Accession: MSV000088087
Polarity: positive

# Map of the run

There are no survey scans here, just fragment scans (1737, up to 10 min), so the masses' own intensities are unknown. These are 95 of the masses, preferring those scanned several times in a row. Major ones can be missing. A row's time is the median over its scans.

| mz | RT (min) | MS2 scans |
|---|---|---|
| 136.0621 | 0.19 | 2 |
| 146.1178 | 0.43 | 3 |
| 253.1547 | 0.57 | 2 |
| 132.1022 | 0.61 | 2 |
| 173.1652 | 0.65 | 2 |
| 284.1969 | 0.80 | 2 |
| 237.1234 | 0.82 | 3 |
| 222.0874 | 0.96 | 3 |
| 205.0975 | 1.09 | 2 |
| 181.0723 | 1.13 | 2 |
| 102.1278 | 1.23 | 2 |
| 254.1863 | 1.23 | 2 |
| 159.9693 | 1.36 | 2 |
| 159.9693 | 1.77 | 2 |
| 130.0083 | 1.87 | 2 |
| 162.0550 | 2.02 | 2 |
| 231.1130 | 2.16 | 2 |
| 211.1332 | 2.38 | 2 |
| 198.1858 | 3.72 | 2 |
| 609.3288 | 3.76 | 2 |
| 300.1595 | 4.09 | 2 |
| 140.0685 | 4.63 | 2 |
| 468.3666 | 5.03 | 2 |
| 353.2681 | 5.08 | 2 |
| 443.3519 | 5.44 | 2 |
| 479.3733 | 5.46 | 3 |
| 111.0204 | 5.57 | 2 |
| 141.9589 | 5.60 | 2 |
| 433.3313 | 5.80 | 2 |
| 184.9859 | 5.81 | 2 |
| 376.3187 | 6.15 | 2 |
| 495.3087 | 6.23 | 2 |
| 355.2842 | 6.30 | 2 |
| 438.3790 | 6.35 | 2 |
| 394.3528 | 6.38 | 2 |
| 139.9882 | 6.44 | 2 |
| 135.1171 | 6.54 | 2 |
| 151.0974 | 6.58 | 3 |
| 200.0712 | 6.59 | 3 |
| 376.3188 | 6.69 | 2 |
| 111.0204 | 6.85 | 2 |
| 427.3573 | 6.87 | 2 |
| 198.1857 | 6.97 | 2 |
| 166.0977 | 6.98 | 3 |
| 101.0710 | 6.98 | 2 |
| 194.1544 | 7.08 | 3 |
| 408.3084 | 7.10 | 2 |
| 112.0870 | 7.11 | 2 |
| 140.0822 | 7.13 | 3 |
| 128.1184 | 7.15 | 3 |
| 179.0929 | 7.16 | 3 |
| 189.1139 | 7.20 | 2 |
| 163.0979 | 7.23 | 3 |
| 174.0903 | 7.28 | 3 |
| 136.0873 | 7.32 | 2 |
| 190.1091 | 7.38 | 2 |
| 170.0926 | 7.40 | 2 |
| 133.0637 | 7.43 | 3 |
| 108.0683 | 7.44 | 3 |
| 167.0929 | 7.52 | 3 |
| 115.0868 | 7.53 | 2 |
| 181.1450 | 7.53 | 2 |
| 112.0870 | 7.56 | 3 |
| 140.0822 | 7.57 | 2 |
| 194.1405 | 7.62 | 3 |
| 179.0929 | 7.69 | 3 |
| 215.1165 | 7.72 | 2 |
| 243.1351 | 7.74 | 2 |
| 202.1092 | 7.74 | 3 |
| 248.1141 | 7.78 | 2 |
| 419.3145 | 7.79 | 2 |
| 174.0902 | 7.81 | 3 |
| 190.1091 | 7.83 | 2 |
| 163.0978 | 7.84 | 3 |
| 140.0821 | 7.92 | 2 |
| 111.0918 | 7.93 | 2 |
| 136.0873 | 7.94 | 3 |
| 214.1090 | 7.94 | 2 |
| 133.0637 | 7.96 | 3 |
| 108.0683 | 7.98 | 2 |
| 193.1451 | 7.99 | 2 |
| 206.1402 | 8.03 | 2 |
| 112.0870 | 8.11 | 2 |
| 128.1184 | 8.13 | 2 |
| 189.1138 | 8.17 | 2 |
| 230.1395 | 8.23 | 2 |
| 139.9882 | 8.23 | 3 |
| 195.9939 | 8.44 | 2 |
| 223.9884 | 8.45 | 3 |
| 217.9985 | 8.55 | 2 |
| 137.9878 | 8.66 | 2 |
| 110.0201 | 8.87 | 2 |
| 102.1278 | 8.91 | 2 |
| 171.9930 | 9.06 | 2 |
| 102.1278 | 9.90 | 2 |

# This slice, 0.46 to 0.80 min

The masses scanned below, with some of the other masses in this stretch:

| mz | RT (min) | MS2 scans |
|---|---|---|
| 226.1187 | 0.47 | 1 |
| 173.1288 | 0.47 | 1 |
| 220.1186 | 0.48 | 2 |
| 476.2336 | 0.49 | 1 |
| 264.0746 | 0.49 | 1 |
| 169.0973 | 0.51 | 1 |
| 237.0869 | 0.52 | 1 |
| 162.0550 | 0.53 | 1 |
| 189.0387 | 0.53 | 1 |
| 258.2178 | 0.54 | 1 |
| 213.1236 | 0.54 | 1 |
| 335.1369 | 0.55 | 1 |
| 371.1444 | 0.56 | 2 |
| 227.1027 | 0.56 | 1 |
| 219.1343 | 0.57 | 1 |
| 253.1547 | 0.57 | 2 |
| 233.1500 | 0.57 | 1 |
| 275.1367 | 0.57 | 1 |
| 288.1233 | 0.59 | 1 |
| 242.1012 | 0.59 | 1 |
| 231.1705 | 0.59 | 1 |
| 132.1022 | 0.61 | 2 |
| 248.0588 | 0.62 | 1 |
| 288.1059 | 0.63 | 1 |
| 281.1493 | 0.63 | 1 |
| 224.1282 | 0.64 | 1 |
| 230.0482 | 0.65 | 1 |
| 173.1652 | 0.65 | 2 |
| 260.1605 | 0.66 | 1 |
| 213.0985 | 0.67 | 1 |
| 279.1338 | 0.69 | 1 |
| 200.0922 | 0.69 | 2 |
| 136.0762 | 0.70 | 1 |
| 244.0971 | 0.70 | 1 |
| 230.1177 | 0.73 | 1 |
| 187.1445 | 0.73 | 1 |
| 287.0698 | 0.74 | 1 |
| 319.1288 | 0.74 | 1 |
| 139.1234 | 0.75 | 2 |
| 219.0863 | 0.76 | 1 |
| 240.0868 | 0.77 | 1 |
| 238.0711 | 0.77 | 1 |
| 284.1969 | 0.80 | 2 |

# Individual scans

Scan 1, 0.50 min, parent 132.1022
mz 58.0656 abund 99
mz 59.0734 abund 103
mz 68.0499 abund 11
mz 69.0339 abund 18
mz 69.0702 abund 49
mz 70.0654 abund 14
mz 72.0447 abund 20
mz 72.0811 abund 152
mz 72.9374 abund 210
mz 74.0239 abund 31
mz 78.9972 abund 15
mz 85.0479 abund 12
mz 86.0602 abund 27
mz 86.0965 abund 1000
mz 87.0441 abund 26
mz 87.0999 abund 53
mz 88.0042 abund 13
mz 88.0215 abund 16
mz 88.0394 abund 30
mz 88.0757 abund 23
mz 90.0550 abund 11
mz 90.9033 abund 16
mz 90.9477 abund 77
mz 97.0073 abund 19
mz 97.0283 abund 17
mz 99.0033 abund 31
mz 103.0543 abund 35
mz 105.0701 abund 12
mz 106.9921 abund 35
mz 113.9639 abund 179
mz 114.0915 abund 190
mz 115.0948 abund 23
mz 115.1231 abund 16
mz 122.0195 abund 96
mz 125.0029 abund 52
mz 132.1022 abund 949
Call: Likely formula C6H13NO2 ([M+H]+, ion C6H14NO2+). Likely class: Carboxylic acids and derivatives.
Possible structures for C6H13NO2 [M+H]+ (probability):
- Leucine, CC(C)CC(N)C(=O)O: 0.28
- Isoleucine, CCC(C)C(N)C(=O)O: 0.12
- Norleucine, CCCCC(N)C(=O)O: 0.05
- none of these: 0.55
Annotated peaks:
- 58.0656: C3H8N+ loss of C3H6O2
- 69.0702: C5H9+ loss of CH5NO2
- 72.0811: C4H10N+ loss of C2H4O2
- 86.0965: C5H12N+ loss of CH2O2
- 114.0915: C6H12NO+ loss of H2O
- 132.1022: precursor

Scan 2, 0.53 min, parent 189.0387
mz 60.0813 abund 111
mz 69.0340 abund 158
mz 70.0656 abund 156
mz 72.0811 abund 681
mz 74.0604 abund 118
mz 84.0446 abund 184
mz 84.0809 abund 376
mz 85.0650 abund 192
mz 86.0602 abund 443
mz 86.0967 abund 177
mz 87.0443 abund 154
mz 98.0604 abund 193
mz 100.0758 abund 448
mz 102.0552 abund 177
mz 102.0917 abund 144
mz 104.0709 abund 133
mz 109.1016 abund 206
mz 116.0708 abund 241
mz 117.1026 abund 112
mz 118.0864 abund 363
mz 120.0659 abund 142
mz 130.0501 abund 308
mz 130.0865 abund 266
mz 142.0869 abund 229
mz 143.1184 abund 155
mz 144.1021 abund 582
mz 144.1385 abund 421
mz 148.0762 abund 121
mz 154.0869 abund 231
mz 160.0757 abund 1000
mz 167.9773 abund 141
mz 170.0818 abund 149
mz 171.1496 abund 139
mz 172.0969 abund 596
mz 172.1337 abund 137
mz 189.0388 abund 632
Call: Low-mass fragments fit 87.0443 C4H7O2+, 85.0650 C5H9O+, 84.0446 C4H6NO+, 69.0340 C4H5O+. Commonly read as 84.0446 (glutamate or glutamine fragment), though other structures fit.

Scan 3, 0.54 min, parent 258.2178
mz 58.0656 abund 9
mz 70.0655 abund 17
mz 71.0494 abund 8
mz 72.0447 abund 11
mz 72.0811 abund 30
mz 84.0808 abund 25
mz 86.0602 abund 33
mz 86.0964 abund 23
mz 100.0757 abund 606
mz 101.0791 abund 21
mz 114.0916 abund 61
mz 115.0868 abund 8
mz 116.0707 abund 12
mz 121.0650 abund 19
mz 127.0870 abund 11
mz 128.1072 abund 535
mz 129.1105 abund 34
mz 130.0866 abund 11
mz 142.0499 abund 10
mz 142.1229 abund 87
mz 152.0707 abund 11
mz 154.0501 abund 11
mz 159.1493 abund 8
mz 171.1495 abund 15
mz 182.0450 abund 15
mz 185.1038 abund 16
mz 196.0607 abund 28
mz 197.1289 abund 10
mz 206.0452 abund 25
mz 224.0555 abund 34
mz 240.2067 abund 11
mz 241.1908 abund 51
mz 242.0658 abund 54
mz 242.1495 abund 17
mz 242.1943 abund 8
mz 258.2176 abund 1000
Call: Likely formula C13H27N3O2 ([M+H]+, ion C13H28N3O2+).
Possible structures for C13H27N3O2 [M+H]+ (probability):
- CCCC(=O)NCCCCNCCCNC(C)=O (in silico): 0.12
- CCCC(=O)NCCCNCCCCNC(C)=O (in silico): 0.05
- none of these: 0.83
Annotated peaks:
- 72.0811: C4H10N+ loss of C9H18N2O2
- 84.0808: C5H10N+ loss of C8H18N2O2
- 86.0602: C4H8NO+ loss of C9H20N2O
- 100.0757: C5H10NO+ loss of C8H18N2O
- 114.0916: C6H12NO+ loss of C7H16N2O
- 128.1072: C7H14NO+ loss of C6H14N2O
- 142.1229: C8H16NO+ loss of C5H12N2O
- 241.1908: C13H25N2O2+ loss of NH3
- 258.2176: precursor

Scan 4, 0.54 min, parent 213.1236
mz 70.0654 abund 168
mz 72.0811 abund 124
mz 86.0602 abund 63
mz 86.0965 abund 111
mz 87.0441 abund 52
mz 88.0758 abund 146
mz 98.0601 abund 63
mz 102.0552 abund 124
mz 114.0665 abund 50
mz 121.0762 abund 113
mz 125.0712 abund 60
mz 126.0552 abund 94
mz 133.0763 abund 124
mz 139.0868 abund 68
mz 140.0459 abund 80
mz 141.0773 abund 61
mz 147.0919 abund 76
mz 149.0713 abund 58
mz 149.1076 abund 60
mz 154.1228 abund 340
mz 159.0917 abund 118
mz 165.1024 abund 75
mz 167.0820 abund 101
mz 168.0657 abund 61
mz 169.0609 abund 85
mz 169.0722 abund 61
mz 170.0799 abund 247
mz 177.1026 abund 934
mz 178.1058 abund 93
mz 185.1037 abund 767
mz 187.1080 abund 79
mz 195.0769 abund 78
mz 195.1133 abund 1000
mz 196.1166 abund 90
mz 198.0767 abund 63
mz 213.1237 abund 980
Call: Likely formula C10H16N2O3 ([M+H]+, ion C10H17N2O3+).
Possible structures for C10H16N2O3 [M+H]+ (probability):
- OCCc1cnc(CCO)c(CCO)n1 (in silico): 0.16
- none of these: 0.84
Annotated peaks:
- 70.0654: C4H8N+ loss of C6H9NO3
- 72.0811: C4H10N+ loss of C6H7NO3
- 86.0602: C4H8NO+ loss of C6H9NO2
- 86.0965: C5H12N+ loss of C5H5NO3
- 87.0441: C4H7O2+ loss of C6H10N2O
- 88.0758: C4H10NO+ loss of C6H7NO2
- 98.0601: C5H8NO+ loss of C5H9NO2
- 102.0552: C4H8NO2+ loss of C6H9NO
- 121.0762: C7H9N2+ loss of C3H8O3
- 125.0712: C6H9N2O+ loss of C4H8O2
- 126.0552: C6H8NO2+ loss of C4H9NO
- 133.0763: C8H9N2+
- 139.0868: C7H11N2O+ loss of C3H6O2
- 147.0919: C9H11N2+
- 149.0713: C8H9N2O+
- 149.1076: C9H13N2+ loss of CH2O2 + H2O
- 154.1228: C9H16NO+ loss of CHNO2
- 159.0917: C10H11N2+ loss of 3 H2O
- 165.1024: C9H13N2O+ loss of CH4O2
- 167.0820: C8H11N2O2+ loss of C2H6O
- 168.0657: C8H10NO3+ loss of C2H7N
- 169.0609: C7H9N2O3+ loss of C3H8
- 177.1026: C10H13N2O+ loss of 2 H2O
- 195.1133: C10H15N2O2+ loss of H2O
- 213.1237: precursor

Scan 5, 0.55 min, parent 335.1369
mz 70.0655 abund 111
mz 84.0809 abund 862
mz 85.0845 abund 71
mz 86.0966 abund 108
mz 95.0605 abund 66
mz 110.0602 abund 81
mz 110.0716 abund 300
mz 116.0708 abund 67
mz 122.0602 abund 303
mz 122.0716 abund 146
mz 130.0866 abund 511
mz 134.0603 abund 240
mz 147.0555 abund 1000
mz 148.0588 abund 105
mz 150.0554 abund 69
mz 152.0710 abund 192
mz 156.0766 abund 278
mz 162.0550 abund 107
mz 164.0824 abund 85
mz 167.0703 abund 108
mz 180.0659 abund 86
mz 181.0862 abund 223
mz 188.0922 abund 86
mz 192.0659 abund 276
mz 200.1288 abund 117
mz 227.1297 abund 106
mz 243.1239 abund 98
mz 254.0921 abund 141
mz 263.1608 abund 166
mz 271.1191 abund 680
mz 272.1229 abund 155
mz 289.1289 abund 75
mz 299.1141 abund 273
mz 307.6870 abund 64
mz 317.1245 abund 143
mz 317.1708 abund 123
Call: Candidate ion formulas, none certain: C13H24N2O6P+ 0.14. Low-mass fragments fit 156.0766 C6H10N3O2+, 152.0710 C8H10NO2+, 130.0866 C6H12NO2+, 122.0716 C6H8N3+, 122.0602 C7H8NO+, 116.0708 C5H10NO2+, 110.0716 C5H8N3+, 110.0602 C6H8NO+, 95.0605 C5H7N2+, 86.0966 C5H12N+, 84.0809 C5H10N+, 70.0655 C4H8N+. Commonly read as 110.0716 (histidine immonium), 84.0809 (lysine or pipecolate immonium), though other structures fit.

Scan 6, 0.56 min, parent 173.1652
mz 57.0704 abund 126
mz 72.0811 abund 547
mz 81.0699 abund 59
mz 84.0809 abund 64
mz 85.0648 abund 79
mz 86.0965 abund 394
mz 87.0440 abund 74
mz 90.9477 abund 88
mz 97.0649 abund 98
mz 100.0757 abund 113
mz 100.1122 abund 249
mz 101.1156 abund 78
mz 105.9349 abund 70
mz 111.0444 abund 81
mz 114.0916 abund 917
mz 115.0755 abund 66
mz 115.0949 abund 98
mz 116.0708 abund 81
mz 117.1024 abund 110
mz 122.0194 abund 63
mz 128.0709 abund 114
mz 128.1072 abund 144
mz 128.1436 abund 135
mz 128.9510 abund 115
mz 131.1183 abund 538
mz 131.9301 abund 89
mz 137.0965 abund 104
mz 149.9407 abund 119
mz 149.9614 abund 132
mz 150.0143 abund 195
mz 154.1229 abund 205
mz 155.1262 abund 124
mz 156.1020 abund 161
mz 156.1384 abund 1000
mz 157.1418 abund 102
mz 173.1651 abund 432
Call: Likely formula C9H20N2O ([M+H]+, ion C9H21N2O+).
Annotated peaks:
- 57.0704: C4H9+ loss of C5H12N2O
- 72.0811: C4H10N+ loss of C5H11NO
- 81.0699: C6H9+
- 84.0809: C5H10N+ loss of C4H11NO
- 85.0648: C5H9O+ loss of C4H12N2
- 86.0965: C5H12N+ loss of C4H9NO
- 100.0757: C5H10NO+ loss of C4H11N
- 100.1122: C6H14N+ loss of C3H7NO
- 114.0916: C6H12NO+ loss of C3H9N
- 117.1024: C5H13N2O+ loss of C4H8
- 128.1072: C7H14NO+ loss of C2H7N
- 128.1436: C8H18N+ loss of CH3NO
- 131.1183: C6H15N2O+ loss of C3H6
- 156.1384: C9H18NO+ loss of NH3
- 173.1651: precursor

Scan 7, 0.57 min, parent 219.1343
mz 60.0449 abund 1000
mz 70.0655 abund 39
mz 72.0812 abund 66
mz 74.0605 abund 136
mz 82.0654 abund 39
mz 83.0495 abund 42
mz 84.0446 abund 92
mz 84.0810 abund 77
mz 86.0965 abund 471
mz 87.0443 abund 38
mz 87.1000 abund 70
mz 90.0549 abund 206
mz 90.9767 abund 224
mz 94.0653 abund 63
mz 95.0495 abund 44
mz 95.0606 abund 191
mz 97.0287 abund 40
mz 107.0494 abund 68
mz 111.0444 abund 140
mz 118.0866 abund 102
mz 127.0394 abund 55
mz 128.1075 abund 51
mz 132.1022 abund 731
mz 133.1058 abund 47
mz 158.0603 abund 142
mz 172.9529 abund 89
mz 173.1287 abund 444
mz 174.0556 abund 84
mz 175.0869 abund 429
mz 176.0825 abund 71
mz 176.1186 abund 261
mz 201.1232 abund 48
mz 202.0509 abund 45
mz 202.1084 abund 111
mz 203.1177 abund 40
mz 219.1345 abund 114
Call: [M+H]+ of C9H18N2O4; a weak lead is Serylleucine, CC(C)CC(NC(=O)C(N)CO)C(=O)O or something close to it. Likely class: Carboxylic acids and derivatives. This scan alone may not settle the call.
Possible structures for C9H18N2O4 [M+H]+ (probability):
- Serylleucine, CC(C)CC(NC(=O)C(N)CO)C(=O)O: 0.18
- Ser-Ile, CCC(C)C(NC(=O)C(N)CO)C(=O)O: 0.17
- none of these: 0.65
Annotated peaks:
- 60.0449: C2H6NO+ loss of C7H13NO3
- 72.0812: C4H10N+ loss of C5H9NO4
- 74.0605: C3H8NO+ loss of C6H11NO3
- 83.0495: C5H7O+ loss of C4H12N2O3
- 84.0446: C4H6NO+ loss of C5H13NO3
- 84.0810: C5H10N+ loss of C4H9NO4
- 86.0965: C5H12N+ loss of C4H7NO4
- 90.0549: C3H8NO2+ loss of C6H11NO2
- 94.0653: C6H8N+
- 95.0495: C6H7O+
- 95.0606: C5H7N2+
- 107.0494: C7H7O+
- 111.0444: C6H7O2+
- 118.0866: C5H12NO2+ loss of C4H7NO2
- 127.0394: C6H7O3+
- 128.1075: C7H14NO+ loss of C2H5NO3
- 132.1022: C6H14NO2+ loss of C3H5NO2
- 173.1287: C8H17N2O2+ loss of CH2O2
- 201.1232: C9H17N2O3+ loss of H2O
- 202.1084: C9H16NO4+ loss of NH3
- 219.1345: precursor

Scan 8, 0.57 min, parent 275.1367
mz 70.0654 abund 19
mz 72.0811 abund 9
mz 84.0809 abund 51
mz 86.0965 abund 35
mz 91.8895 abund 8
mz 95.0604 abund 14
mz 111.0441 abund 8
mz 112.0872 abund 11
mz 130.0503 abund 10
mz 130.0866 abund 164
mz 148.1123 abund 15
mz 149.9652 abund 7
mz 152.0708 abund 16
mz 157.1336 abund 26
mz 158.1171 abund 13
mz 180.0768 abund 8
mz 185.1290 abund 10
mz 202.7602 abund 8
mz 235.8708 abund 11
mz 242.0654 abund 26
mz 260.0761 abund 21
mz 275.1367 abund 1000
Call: [M+Na]+ of C13H20N2O3; best candidate, uncertain: N-(4-aminobutyl)-3-(3,4-dihydroxyphenyl)propanimidic acid, NCCCCNC(=O)CCc1ccc(O)c(O)c1. Likely class: Phenols. Another ion of the same compound would help confirm this.
Annotated peaks:
- 70.0654: C4H8N+
- 72.0811: C4H10N+
- 84.0809: C5H10N+ loss of C8H10NNaO3
- 86.0965: C5H12N+ loss of C8H8NNaO3
- 95.0604: C5H7N2+ loss of C8H13NaO3
- 111.0441: C6H7O2+ loss of C7H13N2NaO
- 130.0503: C5H8NO3+ loss of C8H12NNa
- 130.0866: C6H12NO2+ loss of C7H8NNaO
- 148.1123: C10H14N+ loss of C3H6NNaO3
- 152.0708: C8H10NO2+ loss of C5H10NNaO
- 157.1336: C8H17N2O+ loss of C5H3NaO2
- 158.1171: C8H16NO2+ loss of C5H4NNaO
- 185.1290: C9H17N2O2+ loss of C4H3NaO
- 275.1367: precursor

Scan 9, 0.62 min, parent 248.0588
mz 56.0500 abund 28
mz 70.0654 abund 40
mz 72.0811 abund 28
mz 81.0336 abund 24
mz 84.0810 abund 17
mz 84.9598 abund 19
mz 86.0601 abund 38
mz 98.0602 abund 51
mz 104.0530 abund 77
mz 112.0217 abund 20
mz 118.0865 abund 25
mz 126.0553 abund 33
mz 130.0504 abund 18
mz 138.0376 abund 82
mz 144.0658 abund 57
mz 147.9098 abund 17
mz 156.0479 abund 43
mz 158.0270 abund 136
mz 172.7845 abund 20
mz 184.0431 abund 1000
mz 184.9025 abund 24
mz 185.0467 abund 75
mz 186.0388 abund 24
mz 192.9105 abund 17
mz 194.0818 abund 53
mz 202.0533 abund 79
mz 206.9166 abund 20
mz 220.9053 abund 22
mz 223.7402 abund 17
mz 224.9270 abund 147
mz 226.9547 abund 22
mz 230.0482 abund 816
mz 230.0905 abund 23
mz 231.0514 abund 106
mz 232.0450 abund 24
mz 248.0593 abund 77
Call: Likely formula C9H13NO5S ([M+H]+, ion C9H14NO5S+). Likely class: Carboxylic acids and derivatives.
Possible structures for C9H13NO5S [M+H]+ (probability):
- CSCCC(NC(=O)C=CC(=O)O)C(=O)O: 0.33
- C=C(C(=O)O)C(=O)NC(CCSC)C(=O)O (in silico): 0.04
- none of these: 0.63
Annotated peaks:
- 98.0602: C5H8NO+ loss of C4H6O4S
- 104.0530: C4H10NS+ loss of C5H4O5
- 138.0376: C7H8NS+ loss of C2H6O5
- 144.0658: C6H10NO3+ loss of C3H4O2S
- 156.0479: C7H10NOS+ loss of C2H4O4
- 158.0270: C6H8NO2S+ loss of C3H6O3
- 184.0431: C8H10NO2S+ loss of CH2O2 + H2O
- 202.0533: C8H12NO3S+ loss of CH2O2
- 230.0482: C9H12NO4S+ loss of H2O
- 248.0593: precursor

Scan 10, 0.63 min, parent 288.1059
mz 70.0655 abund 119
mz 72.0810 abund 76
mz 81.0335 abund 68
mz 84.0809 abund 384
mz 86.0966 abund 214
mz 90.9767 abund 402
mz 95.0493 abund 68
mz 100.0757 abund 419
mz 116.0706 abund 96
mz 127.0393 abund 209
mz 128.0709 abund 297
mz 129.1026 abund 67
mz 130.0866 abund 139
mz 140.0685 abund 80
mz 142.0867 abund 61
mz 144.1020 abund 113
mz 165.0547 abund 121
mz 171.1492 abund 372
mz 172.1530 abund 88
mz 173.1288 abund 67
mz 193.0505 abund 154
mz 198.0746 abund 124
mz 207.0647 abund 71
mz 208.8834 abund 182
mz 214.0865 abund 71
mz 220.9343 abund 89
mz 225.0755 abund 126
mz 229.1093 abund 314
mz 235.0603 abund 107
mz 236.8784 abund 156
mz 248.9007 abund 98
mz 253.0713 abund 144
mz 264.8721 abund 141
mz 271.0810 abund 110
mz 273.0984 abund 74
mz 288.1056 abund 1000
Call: Low-mass fragments fit 144.1020 C7H14NO2+, 142.0867 C7H12NO2+, 130.0866 C6H12NO2+, 129.1026 C6H13N2O+, 128.0709 C6H10NO2+, 116.0706 C5H10NO2+, 100.0757 C5H10NO+, 95.0493 C6H7O+, 86.0966 C5H12N+, 84.0809 C5H10N+, 81.0335 C5H5O+, 72.0810 C4H10N+, 70.0655 C4H8N+. Commonly read as 86.0966 (leucine or isoleucine immonium), 84.0809 (lysine or pipecolate immonium), 70.0655 (proline immonium), though other structures fit.

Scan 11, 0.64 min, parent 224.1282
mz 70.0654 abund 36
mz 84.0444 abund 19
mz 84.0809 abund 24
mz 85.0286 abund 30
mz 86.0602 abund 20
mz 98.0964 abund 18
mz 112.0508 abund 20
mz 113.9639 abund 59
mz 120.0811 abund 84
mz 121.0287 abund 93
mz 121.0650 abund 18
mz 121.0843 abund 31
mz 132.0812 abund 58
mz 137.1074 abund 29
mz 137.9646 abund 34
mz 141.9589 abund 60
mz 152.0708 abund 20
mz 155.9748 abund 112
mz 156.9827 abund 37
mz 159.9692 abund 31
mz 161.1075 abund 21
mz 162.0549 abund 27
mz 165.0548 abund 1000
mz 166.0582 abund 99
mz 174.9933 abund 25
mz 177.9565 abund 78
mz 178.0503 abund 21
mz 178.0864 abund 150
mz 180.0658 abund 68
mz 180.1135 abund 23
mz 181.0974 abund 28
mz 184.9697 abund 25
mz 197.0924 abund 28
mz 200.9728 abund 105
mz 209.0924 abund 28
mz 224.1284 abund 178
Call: Ion formula C12H18NO3+; adduct and structure open.
Annotated peaks:
- 120.0811: C8H10N+ loss of C4H8O3
- 121.0287: C7H5O2+ loss of C5H13NO
- 132.0812: C9H10N+ loss of C3H8O3
- 165.0548: C9H9O3+ loss of C3H9N
- 178.0864: C10H12NO2+ loss of C2H6O
- 180.0658: C9H10NO3+ loss of C3H8
- 224.1284: precursor

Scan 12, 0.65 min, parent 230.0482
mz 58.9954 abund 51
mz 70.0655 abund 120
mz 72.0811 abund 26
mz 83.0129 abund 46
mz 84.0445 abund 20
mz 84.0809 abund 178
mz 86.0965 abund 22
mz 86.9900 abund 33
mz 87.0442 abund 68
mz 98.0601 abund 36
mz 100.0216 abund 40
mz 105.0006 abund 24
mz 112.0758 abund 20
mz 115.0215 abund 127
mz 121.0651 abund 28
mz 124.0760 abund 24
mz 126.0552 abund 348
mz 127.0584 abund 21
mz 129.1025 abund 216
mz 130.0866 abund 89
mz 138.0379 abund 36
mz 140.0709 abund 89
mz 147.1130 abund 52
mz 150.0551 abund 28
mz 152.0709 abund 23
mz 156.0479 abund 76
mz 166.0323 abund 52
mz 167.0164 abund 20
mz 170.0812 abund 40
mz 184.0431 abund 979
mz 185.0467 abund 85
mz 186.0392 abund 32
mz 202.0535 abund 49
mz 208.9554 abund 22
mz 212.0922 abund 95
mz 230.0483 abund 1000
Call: Comes out with scan 9, and together they fit one molecule, C9H13NO5S, as [M+H]+ there and [M+H-H2O]+ here. So this ion is probably C9H12NO4S+.
Annotated peaks:
- 58.9954: C2H3S+ loss of C7H9NO4
- 70.0655: C4H8N+ loss of C5H4O4S
- 83.0129: C4H3O2+ loss of C5H9NO2S
- 84.0809: C5H10N+ loss of C4H2O4S
- 87.0442: C4H7O2+ loss of C5H5NO2S
- 100.0216: C4H6NS+ loss of C5H6O4
- 115.0215: C5H7OS+ loss of C4H5NO3
- 126.0552: C6H8NO2+ loss of C3H4O2S
- 130.0866: C6H12NO2+ loss of C3O2S
- 140.0709: C7H10NO2+ loss of C2H2O2S
- 156.0479: C7H10NOS+ loss of C2H2O3
- 166.0323: C8H8NOS+ loss of CH2O2 + H2O
- 170.0812: C8H12NO3+ loss of COS
- 184.0431: C8H10NO2S+ loss of CH2O2
- 202.0535: C8H12NO3S+ loss of CO
- 230.0483: precursor

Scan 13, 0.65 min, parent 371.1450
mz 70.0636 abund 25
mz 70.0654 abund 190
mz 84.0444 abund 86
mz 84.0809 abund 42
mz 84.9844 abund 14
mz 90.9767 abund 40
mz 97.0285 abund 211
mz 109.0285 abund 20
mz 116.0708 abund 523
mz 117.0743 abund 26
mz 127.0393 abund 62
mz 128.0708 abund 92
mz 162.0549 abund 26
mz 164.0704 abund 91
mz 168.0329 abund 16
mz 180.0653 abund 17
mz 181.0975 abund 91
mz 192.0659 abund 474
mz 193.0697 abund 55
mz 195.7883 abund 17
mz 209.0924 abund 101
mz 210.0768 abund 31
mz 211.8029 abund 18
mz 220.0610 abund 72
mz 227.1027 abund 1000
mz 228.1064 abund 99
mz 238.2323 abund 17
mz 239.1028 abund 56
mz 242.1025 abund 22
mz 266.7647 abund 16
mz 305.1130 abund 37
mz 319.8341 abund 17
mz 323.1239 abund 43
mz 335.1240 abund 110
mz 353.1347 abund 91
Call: Ion formula C16H23N2O8+; adduct and structure open. Likely class: Carboxylic acids and derivatives.
Annotated peaks:
- 70.0654: C4H8N+
- 84.0444: C4H6NO+
- 84.0809: C5H10N+
- 97.0285: C5H5O2+
- 116.0708: C5H10NO2+
- 127.0393: C6H7O3+
- 128.0708: C6H10NO2+
- 164.0704: C9H10NO2+
- 181.0975: C9H13N2O2+ loss of C7H10O6
- 192.0659: C10H10NO3+ loss of C6H13NO5
- 209.0924: C10H13N2O3+ loss of C6H10O5
- 220.0610: C11H10NO4+ loss of C5H13NO4
- 227.1027: C10H15N2O4+ loss of C6H8O4
- 239.1028: C11H15N2O4+ loss of C5H8O4
- 323.1239: C15H19N2O6+ loss of CH4O2
- 335.1240: C16H19N2O6+ loss of 2 H2O
- 353.1347: C16H21N2O7+ loss of H2O

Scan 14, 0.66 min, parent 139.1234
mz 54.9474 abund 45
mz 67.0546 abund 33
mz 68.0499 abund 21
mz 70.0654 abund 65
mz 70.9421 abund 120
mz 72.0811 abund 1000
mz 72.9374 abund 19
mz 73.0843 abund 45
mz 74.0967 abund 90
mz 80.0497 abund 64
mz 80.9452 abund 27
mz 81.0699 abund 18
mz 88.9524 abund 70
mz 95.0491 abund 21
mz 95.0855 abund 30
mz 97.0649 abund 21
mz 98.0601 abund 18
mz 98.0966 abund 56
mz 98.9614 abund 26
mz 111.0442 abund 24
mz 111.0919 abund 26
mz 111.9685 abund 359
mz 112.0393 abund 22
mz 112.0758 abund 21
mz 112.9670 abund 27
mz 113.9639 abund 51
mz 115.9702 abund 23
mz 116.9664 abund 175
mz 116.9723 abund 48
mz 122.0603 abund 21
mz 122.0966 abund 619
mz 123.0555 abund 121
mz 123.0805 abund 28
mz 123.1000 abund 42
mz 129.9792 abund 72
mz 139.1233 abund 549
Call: Likely formula C8H14N2 ([M+H]+, ion C8H15N2+).
Possible structures for C8H14N2 [M+H]+ (probability):
- 4-pyrrol-1-ylbutan-1-amine, NCCCCn1cccc1: 0.41
- none of these: 0.59
Annotated peaks:
- 70.0654: C4H8N+ loss of C4H7N
- 72.0811: C4H10N+ loss of C4H5N
- 74.0967: C4H12N+ loss of C4H3N
- 80.0497: C5H6N+ loss of C3H9N
- 98.0966: C6H12N+ loss of C2H3N
- 122.0966: C8H12N+ loss of NH3
- 139.1233: precursor

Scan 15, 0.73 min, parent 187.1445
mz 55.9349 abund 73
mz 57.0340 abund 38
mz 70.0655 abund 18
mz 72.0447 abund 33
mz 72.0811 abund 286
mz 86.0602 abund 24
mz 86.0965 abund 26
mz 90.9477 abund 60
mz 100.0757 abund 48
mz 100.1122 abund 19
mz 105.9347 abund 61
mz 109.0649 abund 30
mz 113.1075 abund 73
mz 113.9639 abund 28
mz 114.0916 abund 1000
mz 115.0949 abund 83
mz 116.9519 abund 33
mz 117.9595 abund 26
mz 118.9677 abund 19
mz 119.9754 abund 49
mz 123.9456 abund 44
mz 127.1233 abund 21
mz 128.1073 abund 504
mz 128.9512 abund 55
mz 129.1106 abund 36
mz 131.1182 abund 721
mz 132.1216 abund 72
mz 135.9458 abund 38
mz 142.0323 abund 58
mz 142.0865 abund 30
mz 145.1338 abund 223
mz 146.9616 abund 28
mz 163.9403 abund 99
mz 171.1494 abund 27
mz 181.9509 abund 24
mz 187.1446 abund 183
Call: Likely formula C9H18N2O2 ([M+H]+, ion C9H19N2O2+). Likely class: Carboxylic acids and derivatives.
Possible structures for C9H18N2O2 [M+H]+ (probability):
- N-(4-acetamidobutyl)propanamide, CCC(=O)NCCCCNC(C)=O (in silico): 0.23
- none of these: 0.77
Annotated peaks:
- 72.0811: C4H10N+ loss of C5H9NO2
- 100.0757: C5H10NO+ loss of C4H9NO
- 113.1075: C6H13N2+ loss of C3H6O2
- 114.0916: C6H12NO+ loss of C3H7NO
- 128.1073: C7H14NO+ loss of C2H5NO
- 131.1182: C6H15N2O+ loss of C3H4O
- 145.1338: C7H17N2O+ loss of C2H2O
- 187.1446: precursor

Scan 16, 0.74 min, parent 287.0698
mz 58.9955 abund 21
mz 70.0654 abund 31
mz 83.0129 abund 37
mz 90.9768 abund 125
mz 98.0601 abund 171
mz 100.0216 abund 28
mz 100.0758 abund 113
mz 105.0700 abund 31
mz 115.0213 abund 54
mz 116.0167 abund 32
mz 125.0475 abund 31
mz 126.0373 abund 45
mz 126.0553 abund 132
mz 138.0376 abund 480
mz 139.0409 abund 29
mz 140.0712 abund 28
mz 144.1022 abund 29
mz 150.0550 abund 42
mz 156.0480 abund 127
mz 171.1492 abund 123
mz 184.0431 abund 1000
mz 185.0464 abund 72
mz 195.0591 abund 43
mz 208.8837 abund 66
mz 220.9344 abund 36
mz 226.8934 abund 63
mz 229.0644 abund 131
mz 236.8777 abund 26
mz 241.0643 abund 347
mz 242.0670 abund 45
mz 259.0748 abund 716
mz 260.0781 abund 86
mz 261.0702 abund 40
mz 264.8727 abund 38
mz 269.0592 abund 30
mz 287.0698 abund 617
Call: Likely formula C11H14N2O5S ([M+H]+, ion C11H15N2O5S+).
Annotated peaks:
- 98.0601: C5H8NO+ loss of C6H7NO4S
- 100.0758: C5H10NO+ loss of C6H5NO4S
- 115.0213: C5H7OS+ loss of C6H8N2O4
- 126.0373: C6H8NS+ loss of C5H7NO5
- 126.0553: C6H8NO2+ loss of C5H7NO3S
- 138.0376: C7H8NS+ loss of C4H7NO5
- 150.0550: C8H8NO2+ loss of C3H7NO3S
- 156.0480: C7H10NOS+ loss of C4H5NO4
- 184.0431: C8H10NO2S+ loss of C3H5NO3
- 195.0591: C9H11N2OS+ loss of C2H4O4
- 229.0644: C9H13N2O3S+ loss of C2H2O2
- 241.0643: C10H13N2O3S+ loss of CH2O2
- 259.0748: C10H15N2O4S+ loss of CO
- 287.0698: precursor

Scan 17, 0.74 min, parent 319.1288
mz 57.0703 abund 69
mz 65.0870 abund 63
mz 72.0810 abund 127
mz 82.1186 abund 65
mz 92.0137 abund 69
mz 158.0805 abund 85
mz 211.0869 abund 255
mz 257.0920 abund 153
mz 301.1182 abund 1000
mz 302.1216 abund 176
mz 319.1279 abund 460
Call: Best ion formula, uncertain: C16H19N2O5+.
Possible structures for C16H18N2O5 [M+H]+ (probability):
- OCc1cc2c([nH]c3ccccc32)c(C(O)C(O)C(O)CO)n1: 0.05
- 1-(1H-perimidin-2-yl)pentane-1,2,3,4,5-pentol, OCC(O)C(O)C(O)C(O)C1=Nc2cccc3cccc(c23)N1: 0.05
- none of these: 0.90
Annotated peaks:
- 57.0703: C4H9+
- 72.0810: C4H10N+
- 158.0805: C7H12NO3+ loss of C9H7NO2
- 211.0869: C13H11N2O+ loss of C3H8O4
- 257.0920: C14H13N2O3+ loss of C2H6O2
- 301.1182: C16H17N2O4+ loss of H2O
- 319.1279: precursor

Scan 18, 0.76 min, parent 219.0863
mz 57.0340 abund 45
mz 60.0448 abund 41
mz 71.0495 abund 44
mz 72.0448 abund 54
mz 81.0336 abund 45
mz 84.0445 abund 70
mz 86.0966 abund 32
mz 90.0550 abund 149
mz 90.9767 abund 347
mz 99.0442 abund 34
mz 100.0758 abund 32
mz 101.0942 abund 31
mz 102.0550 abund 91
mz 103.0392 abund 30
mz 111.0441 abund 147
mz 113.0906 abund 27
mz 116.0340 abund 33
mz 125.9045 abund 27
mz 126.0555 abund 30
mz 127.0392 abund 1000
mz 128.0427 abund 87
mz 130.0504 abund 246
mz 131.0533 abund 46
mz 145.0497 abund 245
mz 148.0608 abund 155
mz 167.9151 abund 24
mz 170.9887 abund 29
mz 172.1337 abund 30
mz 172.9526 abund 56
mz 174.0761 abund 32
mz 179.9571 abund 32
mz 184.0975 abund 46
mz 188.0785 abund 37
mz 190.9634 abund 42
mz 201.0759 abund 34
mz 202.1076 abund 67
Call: Best ion formula, uncertain: C9H15O6+.
Annotated peaks:
- 57.0340: C3H5O+ loss of C6H10O5
- 71.0495: C4H7O+ loss of C5H8O5
- 81.0336: C5H5O+ loss of C4H10O5
- 111.0441: C6H7O2+ loss of C3H8O4
- 127.0392: C6H7O3+ loss of C3H8O3
- 145.0497: C6H9O4+ loss of C3H6O2

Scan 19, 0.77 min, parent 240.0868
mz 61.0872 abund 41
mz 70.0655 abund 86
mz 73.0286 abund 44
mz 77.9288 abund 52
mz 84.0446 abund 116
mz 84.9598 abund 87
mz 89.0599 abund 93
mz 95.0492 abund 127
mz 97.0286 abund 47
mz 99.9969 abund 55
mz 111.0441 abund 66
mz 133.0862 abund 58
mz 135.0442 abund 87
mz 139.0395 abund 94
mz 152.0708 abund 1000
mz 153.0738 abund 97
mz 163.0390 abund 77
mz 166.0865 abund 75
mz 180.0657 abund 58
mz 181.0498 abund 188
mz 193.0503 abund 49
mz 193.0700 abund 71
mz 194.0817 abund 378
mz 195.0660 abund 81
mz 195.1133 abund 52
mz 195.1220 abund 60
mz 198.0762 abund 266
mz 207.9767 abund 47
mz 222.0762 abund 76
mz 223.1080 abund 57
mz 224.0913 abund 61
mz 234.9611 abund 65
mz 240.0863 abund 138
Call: C11H13NO5, [M+H]+: N-Acetyl-3-hydroxy-L-tyrosine or an isomer (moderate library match). CC(=O)NC(Cc1ccc(O)c(O)c1)C(=O)O. Compound class: Organic acids and derivatives / Carboxylic acids and derivatives.
Annotated peaks:
- 70.0655: C4H8N+ loss of C7H6O5
- 84.0446: C4H6NO+ loss of C7H8O4
- 135.0442: C8H7O2+ loss of C3H7NO3
- 139.0395: C7H7O3+ loss of C4H7NO2
- 152.0708: C8H10NO2+ loss of C3H4O3
- 163.0390: C9H7O3+ loss of C2H7NO2
- 180.0657: C9H10NO3+ loss of C2H4O2
- 181.0498: C9H9O4+ loss of C2H5NO
- 194.0817: C10H12NO3+ loss of CH2O2
- 198.0762: C9H12NO4+ loss of C2H2O
- 222.0762: C11H12NO4+ loss of H2O
- 240.0863: precursor

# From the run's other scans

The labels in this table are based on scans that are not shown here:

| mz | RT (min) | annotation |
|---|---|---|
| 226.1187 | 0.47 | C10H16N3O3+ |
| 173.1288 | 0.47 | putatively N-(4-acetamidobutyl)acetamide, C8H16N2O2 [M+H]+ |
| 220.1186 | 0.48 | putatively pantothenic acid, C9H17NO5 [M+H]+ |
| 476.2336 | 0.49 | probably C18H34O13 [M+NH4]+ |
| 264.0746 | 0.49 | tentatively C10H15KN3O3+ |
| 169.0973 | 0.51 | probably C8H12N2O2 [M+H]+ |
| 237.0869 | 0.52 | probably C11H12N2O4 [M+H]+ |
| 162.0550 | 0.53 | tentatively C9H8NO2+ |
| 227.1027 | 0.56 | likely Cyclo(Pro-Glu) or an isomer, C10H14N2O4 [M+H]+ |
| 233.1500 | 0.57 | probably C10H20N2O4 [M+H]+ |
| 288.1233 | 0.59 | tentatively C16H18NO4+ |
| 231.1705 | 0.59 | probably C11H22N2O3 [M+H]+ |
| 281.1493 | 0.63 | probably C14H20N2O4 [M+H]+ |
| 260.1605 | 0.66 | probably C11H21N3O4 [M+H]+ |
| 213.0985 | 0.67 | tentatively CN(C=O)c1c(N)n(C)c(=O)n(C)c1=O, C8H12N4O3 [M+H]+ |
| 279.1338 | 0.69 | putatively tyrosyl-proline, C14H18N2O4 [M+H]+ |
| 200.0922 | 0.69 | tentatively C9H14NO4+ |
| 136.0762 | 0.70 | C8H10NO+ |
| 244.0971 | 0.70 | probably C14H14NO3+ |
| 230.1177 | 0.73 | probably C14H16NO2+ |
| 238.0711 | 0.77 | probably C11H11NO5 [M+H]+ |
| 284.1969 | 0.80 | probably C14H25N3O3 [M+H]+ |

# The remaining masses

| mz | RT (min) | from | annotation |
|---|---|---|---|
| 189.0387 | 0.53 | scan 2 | unknown |
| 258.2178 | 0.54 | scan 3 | probably C13H27N3O2 [M+H]+ |
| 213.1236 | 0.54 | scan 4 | probably C10H16N2O3 [M+H]+ |
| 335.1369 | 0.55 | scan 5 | unknown |
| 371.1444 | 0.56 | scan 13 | C16H23N2O8+ |
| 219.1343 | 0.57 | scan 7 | tentatively Serylleucine or an isomer, C9H18N2O4 [M+H]+ |
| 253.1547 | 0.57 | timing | probably [M+H]+ of the molecule that gives 275.1367 (C13H20N2O3) |
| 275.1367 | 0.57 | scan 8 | tentatively N-(4-aminobutyl)-3-(3,4-dihydroxyphenyl)propanimidic acid, C13H20N2O3 [M+Na]+ |
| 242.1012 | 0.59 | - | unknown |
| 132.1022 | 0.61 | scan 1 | probably C6H13NO2 [M+H]+ |
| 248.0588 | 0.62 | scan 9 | probably C9H13NO5S [M+H]+ |
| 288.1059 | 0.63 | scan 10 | unknown |
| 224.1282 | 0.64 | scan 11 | C12H18NO3+ |
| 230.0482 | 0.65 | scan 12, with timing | probably [M+H-H2O]+ of the molecule that gives 248.0588 (C9H13NO5S) |
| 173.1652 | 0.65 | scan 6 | probably C9H20N2O [M+H]+ |
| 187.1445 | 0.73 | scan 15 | probably C9H18N2O2 [M+H]+ |
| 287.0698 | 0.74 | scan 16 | probably C11H14N2O5S [M+H]+ |
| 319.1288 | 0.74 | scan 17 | tentatively C16H19N2O5+ |
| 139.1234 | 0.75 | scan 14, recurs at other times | probably C8H14N2 [M+H]+ (perhaps background, or a peak's tail) |
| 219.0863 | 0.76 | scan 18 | tentatively C9H15O6+ |
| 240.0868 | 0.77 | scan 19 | tentatively N-Acetyl-3-hydroxy-L-tyrosine or an isomer, C11H13NO5 [M+H]+ |

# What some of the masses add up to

- At 0.57 min, 2 masses probably come from one molecule, tentatively N-(4-aminobutyl)-3-(3,4-dihydroxyphenyl)propanimidic acid (C13H20N2O3): 275.1367 [M+Na]+ and 253.1547 [M+H]+.
- At 0.62 min, 2 masses probably come from one molecule, C9H13NO5S: 248.0588 [M+H]+ and 230.0482 [M+H-H2O]+.